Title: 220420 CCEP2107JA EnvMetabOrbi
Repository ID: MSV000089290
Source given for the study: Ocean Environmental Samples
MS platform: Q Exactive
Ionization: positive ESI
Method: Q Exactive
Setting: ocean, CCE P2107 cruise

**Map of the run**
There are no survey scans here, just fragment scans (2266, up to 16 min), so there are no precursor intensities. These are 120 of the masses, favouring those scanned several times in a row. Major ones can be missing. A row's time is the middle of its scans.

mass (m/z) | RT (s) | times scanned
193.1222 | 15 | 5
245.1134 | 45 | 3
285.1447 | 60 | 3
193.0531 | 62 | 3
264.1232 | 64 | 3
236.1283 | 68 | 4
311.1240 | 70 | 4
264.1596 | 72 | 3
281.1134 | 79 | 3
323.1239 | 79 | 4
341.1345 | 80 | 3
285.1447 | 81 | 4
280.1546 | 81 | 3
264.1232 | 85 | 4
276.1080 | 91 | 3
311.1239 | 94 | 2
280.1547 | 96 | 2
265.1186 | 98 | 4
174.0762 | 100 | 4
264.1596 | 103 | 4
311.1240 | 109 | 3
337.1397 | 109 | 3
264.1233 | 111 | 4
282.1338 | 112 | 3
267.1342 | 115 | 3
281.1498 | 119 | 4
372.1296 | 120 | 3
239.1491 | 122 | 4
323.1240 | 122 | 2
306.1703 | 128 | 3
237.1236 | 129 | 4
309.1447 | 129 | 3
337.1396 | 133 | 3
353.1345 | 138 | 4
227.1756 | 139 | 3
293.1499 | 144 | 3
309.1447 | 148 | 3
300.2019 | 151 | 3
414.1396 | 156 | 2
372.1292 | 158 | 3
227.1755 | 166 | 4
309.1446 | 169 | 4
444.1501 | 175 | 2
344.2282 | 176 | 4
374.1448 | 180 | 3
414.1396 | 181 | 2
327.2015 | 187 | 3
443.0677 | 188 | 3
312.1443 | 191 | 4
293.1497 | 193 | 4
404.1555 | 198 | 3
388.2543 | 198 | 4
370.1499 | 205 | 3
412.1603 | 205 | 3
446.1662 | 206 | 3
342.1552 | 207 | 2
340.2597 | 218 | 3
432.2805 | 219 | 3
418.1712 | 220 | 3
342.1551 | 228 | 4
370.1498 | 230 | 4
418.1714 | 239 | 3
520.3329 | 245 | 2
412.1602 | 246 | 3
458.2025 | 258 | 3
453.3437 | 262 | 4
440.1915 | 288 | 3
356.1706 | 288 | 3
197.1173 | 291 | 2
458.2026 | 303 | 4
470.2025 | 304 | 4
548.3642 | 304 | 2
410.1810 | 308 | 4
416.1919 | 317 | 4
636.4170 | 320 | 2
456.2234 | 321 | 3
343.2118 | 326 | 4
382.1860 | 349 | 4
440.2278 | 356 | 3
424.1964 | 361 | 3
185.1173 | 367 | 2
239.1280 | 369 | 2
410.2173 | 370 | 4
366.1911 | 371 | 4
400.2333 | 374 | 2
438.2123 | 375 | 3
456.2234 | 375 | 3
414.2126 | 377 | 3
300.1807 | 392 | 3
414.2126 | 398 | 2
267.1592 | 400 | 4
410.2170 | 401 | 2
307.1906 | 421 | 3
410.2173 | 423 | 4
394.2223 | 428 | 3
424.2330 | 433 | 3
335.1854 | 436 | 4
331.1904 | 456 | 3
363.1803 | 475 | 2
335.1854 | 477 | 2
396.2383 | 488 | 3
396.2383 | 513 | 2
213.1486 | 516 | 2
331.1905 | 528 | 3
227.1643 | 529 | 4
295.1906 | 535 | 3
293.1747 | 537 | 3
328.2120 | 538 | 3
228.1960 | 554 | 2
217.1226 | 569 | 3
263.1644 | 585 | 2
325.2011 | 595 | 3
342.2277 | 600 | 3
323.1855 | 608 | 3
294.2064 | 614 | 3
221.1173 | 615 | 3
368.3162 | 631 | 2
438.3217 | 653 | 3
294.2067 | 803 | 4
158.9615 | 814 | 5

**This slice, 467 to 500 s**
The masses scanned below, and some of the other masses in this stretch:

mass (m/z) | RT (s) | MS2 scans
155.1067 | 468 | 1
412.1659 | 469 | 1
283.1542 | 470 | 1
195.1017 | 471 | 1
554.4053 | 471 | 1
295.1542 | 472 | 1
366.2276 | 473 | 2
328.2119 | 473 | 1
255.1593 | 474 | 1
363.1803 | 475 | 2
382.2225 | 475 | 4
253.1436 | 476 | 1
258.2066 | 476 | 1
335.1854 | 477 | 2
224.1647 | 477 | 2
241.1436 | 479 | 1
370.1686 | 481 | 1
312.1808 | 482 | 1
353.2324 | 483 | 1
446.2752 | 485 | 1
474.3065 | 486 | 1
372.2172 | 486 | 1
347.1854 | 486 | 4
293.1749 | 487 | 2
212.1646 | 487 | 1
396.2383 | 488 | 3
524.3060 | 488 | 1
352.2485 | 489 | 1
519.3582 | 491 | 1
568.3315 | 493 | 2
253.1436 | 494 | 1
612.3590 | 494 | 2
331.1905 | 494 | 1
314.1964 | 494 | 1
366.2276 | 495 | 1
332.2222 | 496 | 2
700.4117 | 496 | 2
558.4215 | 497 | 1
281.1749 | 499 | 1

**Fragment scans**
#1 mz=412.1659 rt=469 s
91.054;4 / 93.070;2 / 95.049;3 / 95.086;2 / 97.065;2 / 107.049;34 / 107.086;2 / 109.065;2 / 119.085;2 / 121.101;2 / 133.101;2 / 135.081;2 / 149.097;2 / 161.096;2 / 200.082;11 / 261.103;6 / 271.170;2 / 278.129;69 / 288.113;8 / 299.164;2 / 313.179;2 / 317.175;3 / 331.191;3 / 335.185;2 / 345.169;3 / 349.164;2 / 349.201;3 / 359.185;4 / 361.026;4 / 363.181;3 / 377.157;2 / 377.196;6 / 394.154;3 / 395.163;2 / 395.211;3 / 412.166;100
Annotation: C25H21N3O3, [M+H]+: Coelenteramide or an isomer (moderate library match). OC(Cc1ccc(O)cc1)=Nc1ncc(-c2ccc(O)cc2)nc1Cc1ccccc1.
Assigned peaks: 91.054 = C7H7+ | 107.049 = C7H7O+ | 200.082 = C11H10N3O+ | 261.103 = C17H13N2O+ (C8H9NO2 lost) | 278.129 = C17H16N3O+ (C8H6O2 lost) | 288.113 = C18H14N3O+ (C7H8O2 lost) | 412.166 = C25H22N3O3+ precursor

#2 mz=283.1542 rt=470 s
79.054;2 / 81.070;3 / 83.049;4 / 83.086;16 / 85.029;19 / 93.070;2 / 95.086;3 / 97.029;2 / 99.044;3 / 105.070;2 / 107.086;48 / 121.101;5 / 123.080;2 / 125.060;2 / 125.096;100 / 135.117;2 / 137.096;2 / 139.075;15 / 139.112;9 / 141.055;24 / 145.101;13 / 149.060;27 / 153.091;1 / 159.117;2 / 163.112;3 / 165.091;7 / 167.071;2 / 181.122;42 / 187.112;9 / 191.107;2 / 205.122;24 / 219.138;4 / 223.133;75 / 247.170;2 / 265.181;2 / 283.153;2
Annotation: The ion is C15H23O5+. Estimated probability 1.00.
Assigned peaks: 83.086 = C6H11+ | 85.029 = C4H5O2+ (C11H18O3 lost) | 107.086 = C8H11+ (C7H12O5 lost) | 121.101 = C9H13+ (C6H10O5 lost) | 125.096 = C8H13O+ (C7H10O4 lost) | 139.075 = C8H11O2+ (C7H12O3 lost) | 139.112 = C9H15O+ (C6H8O4 lost) | 141.055 = C7H9O3+ (C8H14O2 lost) | 145.101 = C11H13+ (C4H10O5 lost) | 149.060 = C9H9O2+ (C6H14O3 lost) | 165.091 = C10H13O2+ (C5H10O3 lost) | 181.122 = C11H17O2+ (C4H6O3 lost) | 187.112 = C13H15O+ | 205.122 = C13H17O2+ (C2H6O3 lost) | 219.138 = C14H19O2+ (CH2O2 + H2O lost) | 223.133 = C13H19O3+ (C2H4O2 lost) | 283.153 = C15H23O5+ precursor

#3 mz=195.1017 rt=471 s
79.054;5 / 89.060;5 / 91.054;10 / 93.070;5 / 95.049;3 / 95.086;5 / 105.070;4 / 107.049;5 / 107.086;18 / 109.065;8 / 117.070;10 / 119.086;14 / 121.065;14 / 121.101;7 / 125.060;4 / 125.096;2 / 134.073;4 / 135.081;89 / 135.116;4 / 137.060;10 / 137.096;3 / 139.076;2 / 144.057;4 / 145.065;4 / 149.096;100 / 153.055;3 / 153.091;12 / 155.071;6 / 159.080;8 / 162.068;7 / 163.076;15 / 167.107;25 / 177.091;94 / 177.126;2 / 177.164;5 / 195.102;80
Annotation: Likely formula C11H14O3 ([M+H]+, ion C11H15O3+). Estimated probability 0.89.
Assigned peaks: 79.054 = C6H7+ (C5H8O3 lost) | 91.054 = C7H7+ (C4H8O3 lost) | 93.070 = C7H9+ (C4H6O3 lost) | 95.086 = C7H11+ (C4H4O3 lost) | 107.049 = C7H7O+ (C4H8O2 lost) | 107.086 = C8H11+ (C3H4O3 lost) | 109.065 = C7H9O+ (C4H6O2 lost) | 117.070 = C9H9+ (C2H6O3 lost) | 119.086 = C9H11+ (C2H4O3 lost) | 121.065 = C8H9O+ (C3H6O2 lost) | 121.101 = C9H13+ (C2H2O3 lost) | 135.081 = C9H11O+ (C2H4O2 lost) | 137.060 = C8H9O2+ (C3H6O lost) | 149.096 = C10H13O+ (CH2O2 lost) | 153.091 = C9H13O2+ (C2H2O lost) | 155.071 = C8H11O3+ (C3H4 lost) | 159.080 = C11H11O+ (2 H2O lost) | 163.076 = C10H11O2+ (CH4O lost) | 167.107 = C10H15O2+ (CO lost) | 177.091 = C11H13O2+ (H2O lost) | 195.102 = C11H15O3+ precursor

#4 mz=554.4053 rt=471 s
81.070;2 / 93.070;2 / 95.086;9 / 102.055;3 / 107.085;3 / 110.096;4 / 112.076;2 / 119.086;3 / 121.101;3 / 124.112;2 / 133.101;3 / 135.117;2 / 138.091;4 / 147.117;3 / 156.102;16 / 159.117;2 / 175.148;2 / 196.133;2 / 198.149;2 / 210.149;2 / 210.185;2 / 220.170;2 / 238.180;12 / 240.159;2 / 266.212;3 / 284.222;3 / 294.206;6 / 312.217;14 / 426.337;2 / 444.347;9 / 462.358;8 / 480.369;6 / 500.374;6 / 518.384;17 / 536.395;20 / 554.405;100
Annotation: The ion is C31H56NO7+. Estimated probability 0.91.
Assigned peaks: 81.070 = C6H9+ | 93.070 = C7H9+ | 95.086 = C7H11+ | 102.055 = C4H8NO2+ | 107.085 = C8H11+ | 110.096 = C7H12N+ | 112.076 = C6H10NO+ | 119.086 = C9H11+ | 121.101 = C9H13+ | 124.112 = C8H14N+ | 133.101 = C10H13+ | 135.117 = C10H15+ | 138.091 = C8H12NO+ | 147.117 = C11H15+ | 156.102 = C8H14NO2+ | 159.117 = C12H15+ | 175.148 = C13H19+ | 196.133 = C11H18NO2+ | 198.149 = C11H20NO2+ | 210.149 = C12H20NO2+ | 210.185 = C13H24NO+ | 220.170 = C14H22NO+ | 238.180 = C14H24NO2+ | 240.159 = C13H22NO3+ | 266.212 = C16H28NO2+ | 284.222 = C16H30NO3+ | 294.206 = C17H28NO3+ | 312.217 = C17H30NO4+ | 426.337 = C28H44NO2+ | 444.347 = C28H46NO3+ | 462.358 = C28H48NO4+ (C3H8O3 lost) | 480.369 = C28H50NO5+ (C3H6O2 lost) | 500.374 = C31H50NO4+ (3 H2O lost) | 518.384 = C31H52NO5+ (2 H2O lost) | 536.395 = C31H54NO6+ (H2O lost) | 554.405 = C31H56NO7+ precursor

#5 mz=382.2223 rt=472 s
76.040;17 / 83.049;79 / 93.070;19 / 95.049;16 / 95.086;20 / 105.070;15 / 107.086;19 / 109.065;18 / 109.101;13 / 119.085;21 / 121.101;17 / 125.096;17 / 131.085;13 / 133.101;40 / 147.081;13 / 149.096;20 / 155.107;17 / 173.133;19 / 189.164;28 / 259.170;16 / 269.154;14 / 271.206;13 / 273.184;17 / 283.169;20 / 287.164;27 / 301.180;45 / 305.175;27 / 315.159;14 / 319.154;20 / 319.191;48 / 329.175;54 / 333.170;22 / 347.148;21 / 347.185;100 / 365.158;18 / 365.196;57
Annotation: The ion is C20H32NO6+. Estimated probability 1.00.
Assigned peaks: 83.049 = C5H7O+ | 93.070 = C7H9+ | 95.049 = C6H7O+ | 95.086 = C7H11+ | 105.070 = C8H9+ | 107.086 = C8H11+ | 109.065 = C7H9O+ | 109.101 = C8H13+ | 119.085 = C9H11+ | 121.101 = C9H13+ | 125.096 = C8H13O+ | 131.085 = C10H11+ | 133.101 = C10H13+ | 147.081 = C10H11O+ | 149.096 = C10H13O+ | 155.107 = C9H15O2+ | 173.133 = C13H17+ | 189.164 = C14H21+ (C6H11NO6 lost) | 259.170 = C17H23O2+ (C3H9NO4 lost) | 269.154 = C18H21O2+ | 271.206 = C19H27O+ (CH5NO5 lost) | 283.169 = C19H23O2+ | 287.164 = C18H23O3+ | 301.180 = C19H25O3+ | 305.175 = C18H25O4+ (C2H7NO2 lost) | 315.159 = C19H23O4+ | 319.154 = C18H23O5+ | 319.191 = C19H27O4+ (CH5NO2 lost) | 329.175 = C20H25O4+ (2 H2O + NH3 lost) | 333.170 = C19H25O5+ | 347.185 = C20H27O5+ (H2O + NH3 lost) | 365.196 = C20H29O6+ (NH3 lost)

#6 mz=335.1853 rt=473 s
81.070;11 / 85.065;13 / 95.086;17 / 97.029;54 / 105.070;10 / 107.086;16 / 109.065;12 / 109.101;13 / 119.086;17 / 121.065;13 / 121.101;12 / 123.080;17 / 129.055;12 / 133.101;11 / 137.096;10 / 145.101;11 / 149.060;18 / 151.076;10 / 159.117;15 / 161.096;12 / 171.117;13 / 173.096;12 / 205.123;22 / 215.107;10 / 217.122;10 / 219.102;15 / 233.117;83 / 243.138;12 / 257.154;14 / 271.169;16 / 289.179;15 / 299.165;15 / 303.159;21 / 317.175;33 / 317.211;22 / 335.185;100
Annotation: The ion is C19H27O5+. Estimated probability 1.00.
Assigned peaks: 81.070 = C6H9+ | 85.065 = C5H9O+ | 95.086 = C7H11+ | 97.029 = C5H5O2+ | 105.070 = C8H9+ | 107.086 = C8H11+ | 109.065 = C7H9O+ | 109.101 = C8H13+ | 119.086 = C9H11+ | 121.065 = C8H9O+ | 121.101 = C9H13+ | 123.080 = C8H11O+ | 129.055 = C6H9O3+ | 133.101 = C10H13+ | 137.096 = C9H13O+ (C10H14O4 lost) | 145.101 = C11H13+ (C8H14O5 lost) | 149.060 = C9H9O2+ (C10H18O3 lost) | 151.076 = C9H11O2+ (C10H16O3 lost) | 159.117 = C12H15+ (C7H12O5 lost) | 161.096 = C11H13O+ (C8H14O4 lost) | 171.117 = C13H15+ (C6H12O5 lost) | 173.096 = C12H13O+ (C7H14O4 lost) | 205.123 = C13H17O2+ (C6H10O3 lost) | 215.107 = C14H15O2+ (C5H12O3 lost) | 217.122 = C14H17O2+ (C5H10O3 lost) | 219.102 = C13H15O3+ (C6H12O2 lost) | 233.117 = C14H17O3+ (C5H10O2 lost) | 243.138 = C16H19O2+ (C3H8O3 lost) | 257.154 = C17H21O2+ (C2H6O3 lost) | 271.169 = C18H23O2+ (CH2O2 + H2O lost) | 289.179 = C18H25O3+ (CH2O2 lost) | 299.165 = C19H23O3+ (2 H2O lost) | 303.159 = C18H23O4+ (CH4O lost) | 317.175 = C19H25O4+ (H2O lost) | 335.185 = C19H27O5+ precursor

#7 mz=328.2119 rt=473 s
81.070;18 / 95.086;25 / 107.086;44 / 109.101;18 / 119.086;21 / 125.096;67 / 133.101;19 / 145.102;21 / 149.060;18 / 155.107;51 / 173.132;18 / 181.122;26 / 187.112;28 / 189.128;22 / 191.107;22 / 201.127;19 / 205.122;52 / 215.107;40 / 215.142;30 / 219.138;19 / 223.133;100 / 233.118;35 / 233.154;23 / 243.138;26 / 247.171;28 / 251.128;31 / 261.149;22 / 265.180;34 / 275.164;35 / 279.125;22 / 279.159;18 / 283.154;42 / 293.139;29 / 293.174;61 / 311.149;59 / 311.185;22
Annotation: Likely formula C17H26O5 ([M+NH4]+, ion C17H30NO5+). Estimated probability 0.97.
Assigned peaks: 81.070 = C6H9+ | 95.086 = C7H11+ | 107.086 = C8H11+ | 109.101 = C8H13+ | 119.086 = C9H11+ | 125.096 = C8H13O+ | 133.101 = C10H13+ (C7H17NO5 lost) | 145.102 = C11H13+ | 149.060 = C9H9O2+ | 155.107 = C9H15O2+ (C8H15NO3 lost) | 173.132 = C13H17+ | 181.122 = C11H17O2+ (C6H13NO3 lost) | 201.127 = C14H17O+ | 215.107 = C14H15O2+ | 215.142 = C15H19O+ | 219.138 = C14H19O2+ | 223.133 = C13H19O3+ (C4H11NO2 lost) | 233.118 = C14H17O3+ | 233.154 = C15H21O2+ | 243.138 = C16H19O2+ | 251.128 = C14H19O4+ | 261.149 = C16H21O3+ | 265.180 = C16H25O3+ (CH5NO2 lost) | 275.164 = C17H23O3+ (2 H2O + NH3 lost) | 279.159 = C16H23O4+ | 283.154 = C15H23O5+ (C2H7N lost) | 293.174 = C17H25O4+ (H2O + NH3 lost) | 311.185 = C17H27O5+ (NH3 lost)

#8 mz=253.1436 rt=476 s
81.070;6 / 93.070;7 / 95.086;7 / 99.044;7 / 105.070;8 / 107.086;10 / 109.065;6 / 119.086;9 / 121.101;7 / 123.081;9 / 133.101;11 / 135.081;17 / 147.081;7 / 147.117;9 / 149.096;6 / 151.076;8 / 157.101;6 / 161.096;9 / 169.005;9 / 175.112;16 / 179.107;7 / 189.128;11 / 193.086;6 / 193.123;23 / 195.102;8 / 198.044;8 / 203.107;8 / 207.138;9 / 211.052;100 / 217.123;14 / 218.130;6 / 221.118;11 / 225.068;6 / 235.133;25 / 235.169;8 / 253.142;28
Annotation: The ion is C14H21O4+. Estimated probability 1.00.
Assigned peaks: 81.070 = C6H9+ (C8H12O4 lost) | 93.070 = C7H9+ (C7H12O4 lost) | 95.086 = C7H11+ (C7H10O4 lost) | 99.044 = C5H7O2+ (C9H14O2 lost) | 105.070 = C8H9+ (C6H12O4 lost) | 107.086 = C8H11+ (C6H10O4 lost) | 109.065 = C7H9O+ (C7H12O3 lost) | 119.086 = C9H11+ (C5H10O4 lost) | 121.101 = C9H13+ (C5H8O4 lost) | 123.081 = C8H11O+ (C6H10O3 lost) | 133.101 = C10H13+ (C4H8O4 lost) | 135.081 = C9H11O+ (C5H10O3 lost) | 147.081 = C10H11O+ (C4H10O3 lost) | 147.117 = C11H15+ (C3H6O4 lost) | 149.096 = C10H13O+ (C4H8O3 lost) | 151.076 = C9H11O2+ (C5H10O2 lost) | 157.101 = C12H13+ | 161.096 = C11H13O+ (C3H8O3 lost) | 175.112 = C12H15O+ (C2H6O3 lost) | 179.107 = C11H15O2+ (C3H6O2 lost) | 189.128 = C13H17O+ (CH2O2 + H2O lost) | 193.086 = C11H13O3+ (C3H8O lost) | 193.123 = C12H17O2+ (C2H4O2 lost) | 195.102 = C11H15O3+ (C3H6O lost) | 203.107 = C13H15O2+ | 207.138 = C13H19O2+ (CH2O2 lost) | 217.123 = C14H17O2+ (2 H2O lost) | 221.118 = C13H17O3+ (CH4O lost) | 235.133 = C14H19O3+ (H2O lost) | 253.142 = C14H21O4+ precursor

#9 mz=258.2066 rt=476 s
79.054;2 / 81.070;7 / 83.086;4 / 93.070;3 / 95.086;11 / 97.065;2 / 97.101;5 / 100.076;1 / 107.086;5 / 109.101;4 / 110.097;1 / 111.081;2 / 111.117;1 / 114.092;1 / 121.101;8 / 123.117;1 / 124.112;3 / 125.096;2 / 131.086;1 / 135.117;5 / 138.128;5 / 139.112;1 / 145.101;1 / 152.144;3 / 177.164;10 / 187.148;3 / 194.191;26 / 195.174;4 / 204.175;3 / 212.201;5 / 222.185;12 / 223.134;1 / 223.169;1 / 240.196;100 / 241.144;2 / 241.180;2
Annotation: Likely formula C14H27NO3 ([M+H]+, ion C14H28NO3+). Estimated probability 1.00. Class: Fatty Acyls.
Assigned peaks: 81.070 = C6H9+ (C8H19NO3 lost) | 95.086 = C7H11+ (C7H17NO3 lost) | 97.101 = C7H13+ (C7H15NO3 lost) | 107.086 = C8H11+ | 109.101 = C8H13+ (C6H15NO3 lost) | 121.101 = C9H13+ | 135.117 = C10H15+ | 138.128 = C9H16N+ (C5H12O3 lost) | 177.164 = C13H21+ | 194.191 = C13H24N+ (CH2O2 + H2O lost) | 195.174 = C13H23O+ (CH5NO2 lost) | 212.201 = C13H26NO+ (CH2O2 lost) | 222.185 = C14H24NO+ (2 H2O lost) | 240.196 = C14H26NO2+ (H2O lost)
Chance of each structure for C14H27NO3 [M+H]+: 14-amino-14-oxotetradecanoic acid, NC(=O)CCCCCCCCCCCCC(=O)O (in silico) 12% | 14-amino-7-oxotetradecanoic acid, NCCCCCCCC(=O)CCCCCC(=O)O 6% | other 82%

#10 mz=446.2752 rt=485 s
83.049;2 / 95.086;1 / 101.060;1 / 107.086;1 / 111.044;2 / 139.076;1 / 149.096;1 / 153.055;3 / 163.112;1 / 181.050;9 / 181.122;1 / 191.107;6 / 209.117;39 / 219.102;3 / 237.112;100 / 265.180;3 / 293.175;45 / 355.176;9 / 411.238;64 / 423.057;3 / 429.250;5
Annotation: Likely formula C22H36O8 ([M+NH4]+, ion C22H40NO8+). Estimated probability 0.81.
Assigned peaks: 181.050 = C9H9O4+ | 191.107 = C12H15O2+ | 209.117 = C12H17O3+ | 237.112 = C13H17O4+ | 411.238 = C22H35O7+ (H2O + NH3 lost) | 429.250 = C22H37O8+ (NH3 lost)

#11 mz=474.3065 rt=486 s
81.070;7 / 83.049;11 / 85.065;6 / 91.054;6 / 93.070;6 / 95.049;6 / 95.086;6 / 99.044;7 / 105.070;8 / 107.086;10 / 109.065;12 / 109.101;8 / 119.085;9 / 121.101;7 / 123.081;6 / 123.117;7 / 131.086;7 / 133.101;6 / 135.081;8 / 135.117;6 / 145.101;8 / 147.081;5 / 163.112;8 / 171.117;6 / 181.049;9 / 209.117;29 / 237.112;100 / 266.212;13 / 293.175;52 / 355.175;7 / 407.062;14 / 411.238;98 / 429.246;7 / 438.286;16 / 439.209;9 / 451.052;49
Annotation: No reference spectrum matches. Tentative formulas, best first: C24H44NO8+, score 0.42. Losses from the precursor: 2 H2O to 438.286. By mass alone: 171.117 C13H15+, 163.112 C11H15O+, 145.101 C11H13+, 135.117 C10H15+, 135.081 C9H11O+, 133.101 C10H13+, 131.086 C10H11+, 123.117 C9H15+, 123.081 C8H11O+, 121.101 C9H13+, 119.085 C9H11+, 109.101 C8H13+, 109.065 C7H9O+, 107.086 C8H11+, 105.070 C8H9+, 99.044 C5H7O2+, 95.086 C7H11+, 95.049 C6H7O+, 93.070 C7H9+, 91.054 C7H7+, 85.065 C5H9O+, 83.049 C5H7O+, 81.070 C6H9+.

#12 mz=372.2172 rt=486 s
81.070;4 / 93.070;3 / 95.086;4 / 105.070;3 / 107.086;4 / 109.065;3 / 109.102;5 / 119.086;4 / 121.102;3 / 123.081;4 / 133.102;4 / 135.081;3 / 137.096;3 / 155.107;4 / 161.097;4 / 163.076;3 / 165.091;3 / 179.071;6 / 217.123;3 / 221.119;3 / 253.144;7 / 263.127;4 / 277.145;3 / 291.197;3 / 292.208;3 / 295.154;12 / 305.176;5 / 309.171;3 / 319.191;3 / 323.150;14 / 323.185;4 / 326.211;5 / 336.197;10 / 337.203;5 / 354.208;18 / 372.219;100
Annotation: The ion is C22H30NO4+. Estimated probability 0.97.
Assigned peaks: 81.070 = C6H9+ | 93.070 = C7H9+ | 95.086 = C7H11+ | 105.070 = C8H9+ | 107.086 = C8H11+ | 109.065 = C7H9O+ | 109.102 = C8H13+ | 119.086 = C9H11+ | 121.102 = C9H13+ | 123.081 = C8H11O+ | 133.102 = C10H13+ | 135.081 = C9H11O+ | 137.096 = C9H13O+ | 155.107 = C9H15O2+ | 161.097 = C11H13O+ | 163.076 = C10H11O2+ | 165.091 = C10H13O2+ | 179.071 = C10H11O3+ (C12H19NO lost) | 217.123 = C14H17O2+ (C8H13NO2 lost) | 253.144 = C14H21O4+ (C8H9N lost) | 305.176 = C18H25O4+ (C4H5N lost) | 319.191 = C19H27O4+ (C3H3N lost) | 326.211 = C21H28NO2+ (CH2O2 lost) | 336.197 = C22H26NO2+ (2 H2O lost) | 372.219 = C22H30NO4+ precursor

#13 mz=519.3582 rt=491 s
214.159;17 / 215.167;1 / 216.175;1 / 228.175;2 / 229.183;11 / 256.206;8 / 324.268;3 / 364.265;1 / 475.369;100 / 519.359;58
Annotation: Likely formula C33H46N2O3 ([M+H]+, ion C33H47N2O3+). Estimated probability 0.73.
Assigned peaks: 214.159 = C15H20N+ | 229.183 = C16H23N+• | 256.206 = C18H26N+ | 475.369 = C32H47N2O+ (CO2 lost) | 519.359 = C33H47N2O3+ precursor

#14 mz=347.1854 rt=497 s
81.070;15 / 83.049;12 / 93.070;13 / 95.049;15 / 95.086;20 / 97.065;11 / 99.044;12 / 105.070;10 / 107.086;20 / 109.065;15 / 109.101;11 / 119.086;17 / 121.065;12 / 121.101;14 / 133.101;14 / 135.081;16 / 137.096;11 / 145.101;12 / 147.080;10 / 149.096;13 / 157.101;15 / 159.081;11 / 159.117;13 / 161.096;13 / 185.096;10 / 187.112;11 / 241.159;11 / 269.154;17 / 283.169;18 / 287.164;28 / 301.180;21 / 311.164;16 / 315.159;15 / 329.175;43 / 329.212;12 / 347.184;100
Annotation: The ion is C20H27O5+. Estimated probability 0.99.
Assigned peaks: 81.070 = C6H9+ | 83.049 = C5H7O+ | 93.070 = C7H9+ | 95.049 = C6H7O+ | 95.086 = C7H11+ | 97.065 = C6H9O+ | 99.044 = C5H7O2+ | 105.070 = C8H9+ | 107.086 = C8H11+ | 109.065 = C7H9O+ | 109.101 = C8H13+ | 119.086 = C9H11+ | 121.065 = C8H9O+ | 121.101 = C9H13+ | 133.101 = C10H13+ | 135.081 = C9H11O+ | 137.096 = C9H13O+ | 145.101 = C11H13+ | 147.080 = C10H11O+ | 149.096 = C10H13O+ (C10H14O4 lost) | 157.101 = C12H13+ (C8H14O5 lost) | 159.081 = C11H11O+ (C9H16O4 lost) | 159.117 = C12H15+ (C8H12O5 lost) | 161.096 = C11H13O+ (C9H14O4 lost) | 185.096 = C13H13O+ (C7H14O4 lost) | 187.112 = C13H15O+ (C7H12O4 lost) | 241.159 = C17H21O+ (C3H6O4 lost) | 269.154 = C18H21O2+ (C2H6O3 lost) | 283.169 = C19H23O2+ (CH2O2 + H2O lost) | 287.164 = C18H23O3+ (C2H4O2 lost) | 301.180 = C19H25O3+ (CH2O2 lost) | 311.164 = C20H23O3+ (2 H2O lost) | 315.159 = C19H23O4+ (CH4O lost) | 329.175 = C20H25O4+ (H2O lost) | 347.184 = C20H27O5+ precursor

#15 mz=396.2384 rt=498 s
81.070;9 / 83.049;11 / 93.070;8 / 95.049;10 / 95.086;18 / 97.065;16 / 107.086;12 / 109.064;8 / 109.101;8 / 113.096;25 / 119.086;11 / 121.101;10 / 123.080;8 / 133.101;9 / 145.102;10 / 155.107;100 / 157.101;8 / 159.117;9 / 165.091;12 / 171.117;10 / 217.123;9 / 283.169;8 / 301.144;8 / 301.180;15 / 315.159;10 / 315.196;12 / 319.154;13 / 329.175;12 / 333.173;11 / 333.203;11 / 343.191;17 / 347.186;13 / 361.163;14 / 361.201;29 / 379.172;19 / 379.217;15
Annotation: Likely formula C21H30O6 ([M+NH4]+, ion C21H34NO6+). Estimated probability 0.97.
Assigned peaks: 81.070 = C6H9+ | 83.049 = C5H7O+ | 93.070 = C7H9+ | 95.049 = C6H7O+ | 95.086 = C7H11+ | 97.065 = C6H9O+ | 107.086 = C8H11+ | 109.064 = C7H9O+ | 109.101 = C8H13+ | 113.096 = C7H13O+ | 119.086 = C9H11+ | 121.101 = C9H13+ | 123.080 = C8H11O+ | 133.101 = C10H13+ | 145.102 = C11H13+ | 155.107 = C9H15O2+ | 157.101 = C12H13+ | 159.117 = C12H15+ | 165.091 = C10H13O2+ | 171.117 = C13H15+ | 217.123 = C14H17O2+ (C7H17NO4 lost) | 283.169 = C19H23O2+ | 301.144 = C18H21O4+ | 301.180 = C19H25O3+ | 315.159 = C19H23O4+ | 315.196 = C20H27O3+ | 319.154 = C18H23O5+ | 329.175 = C20H25O4+ | 343.191 = C21H27O4+ (2 H2O + NH3 lost) | 347.186 = C20H27O5+ | 361.201 = C21H29O5+ (H2O + NH3 lost)

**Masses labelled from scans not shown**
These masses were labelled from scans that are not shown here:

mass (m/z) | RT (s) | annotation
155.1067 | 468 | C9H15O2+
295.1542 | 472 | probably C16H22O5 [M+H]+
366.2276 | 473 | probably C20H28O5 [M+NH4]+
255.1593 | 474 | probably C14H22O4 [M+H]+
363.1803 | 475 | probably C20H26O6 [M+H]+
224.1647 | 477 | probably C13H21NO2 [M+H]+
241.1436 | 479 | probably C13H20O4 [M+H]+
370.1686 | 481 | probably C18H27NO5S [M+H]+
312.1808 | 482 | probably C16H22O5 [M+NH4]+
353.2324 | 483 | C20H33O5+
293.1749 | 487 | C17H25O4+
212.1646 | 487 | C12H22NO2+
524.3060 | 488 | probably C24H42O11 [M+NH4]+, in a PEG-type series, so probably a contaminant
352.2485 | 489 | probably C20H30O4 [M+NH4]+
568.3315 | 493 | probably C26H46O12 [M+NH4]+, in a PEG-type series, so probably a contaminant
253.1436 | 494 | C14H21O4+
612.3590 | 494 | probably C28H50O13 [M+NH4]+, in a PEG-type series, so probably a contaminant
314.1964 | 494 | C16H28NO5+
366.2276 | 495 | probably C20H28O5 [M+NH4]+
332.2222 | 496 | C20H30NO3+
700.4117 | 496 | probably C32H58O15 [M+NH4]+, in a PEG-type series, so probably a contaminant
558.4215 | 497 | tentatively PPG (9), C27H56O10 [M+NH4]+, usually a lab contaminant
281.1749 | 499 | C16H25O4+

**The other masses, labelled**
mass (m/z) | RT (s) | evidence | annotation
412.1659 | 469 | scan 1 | tentatively Coelenteramide or an isomer, C25H21N3O3 [M+H]+
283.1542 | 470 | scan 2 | C15H23O5+
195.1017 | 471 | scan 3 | probably C11H14O3 [M+H]+
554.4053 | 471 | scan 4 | C31H56NO7+
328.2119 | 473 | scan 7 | probably C17H26O5 [M+NH4]+
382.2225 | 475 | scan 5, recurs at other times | C20H32NO6+ (perhaps background, or a peak's tail)
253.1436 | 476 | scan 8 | C14H21O4+
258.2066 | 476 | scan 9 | probably C14H27NO3 [M+H]+
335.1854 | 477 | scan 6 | C19H27O5+
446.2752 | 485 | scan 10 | probably C22H36O8 [M+NH4]+
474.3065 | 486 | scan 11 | no label
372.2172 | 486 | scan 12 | C22H30NO4+
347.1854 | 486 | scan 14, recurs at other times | C20H27O5+ (perhaps background, or a peak's tail)
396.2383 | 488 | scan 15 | probably C21H30O6 [M+NH4]+
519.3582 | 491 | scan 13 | probably C33H46N2O3 [M+H]+
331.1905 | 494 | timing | probably [M+H-H2O]+ of the molecule that gives 366.2276 (C20H28O5)

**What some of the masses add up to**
- At 495 s, 2 masses probably come from one molecule, C20H28O5: 366.2276 [M+NH4]+ and 331.1905 [M+H-H2O]+.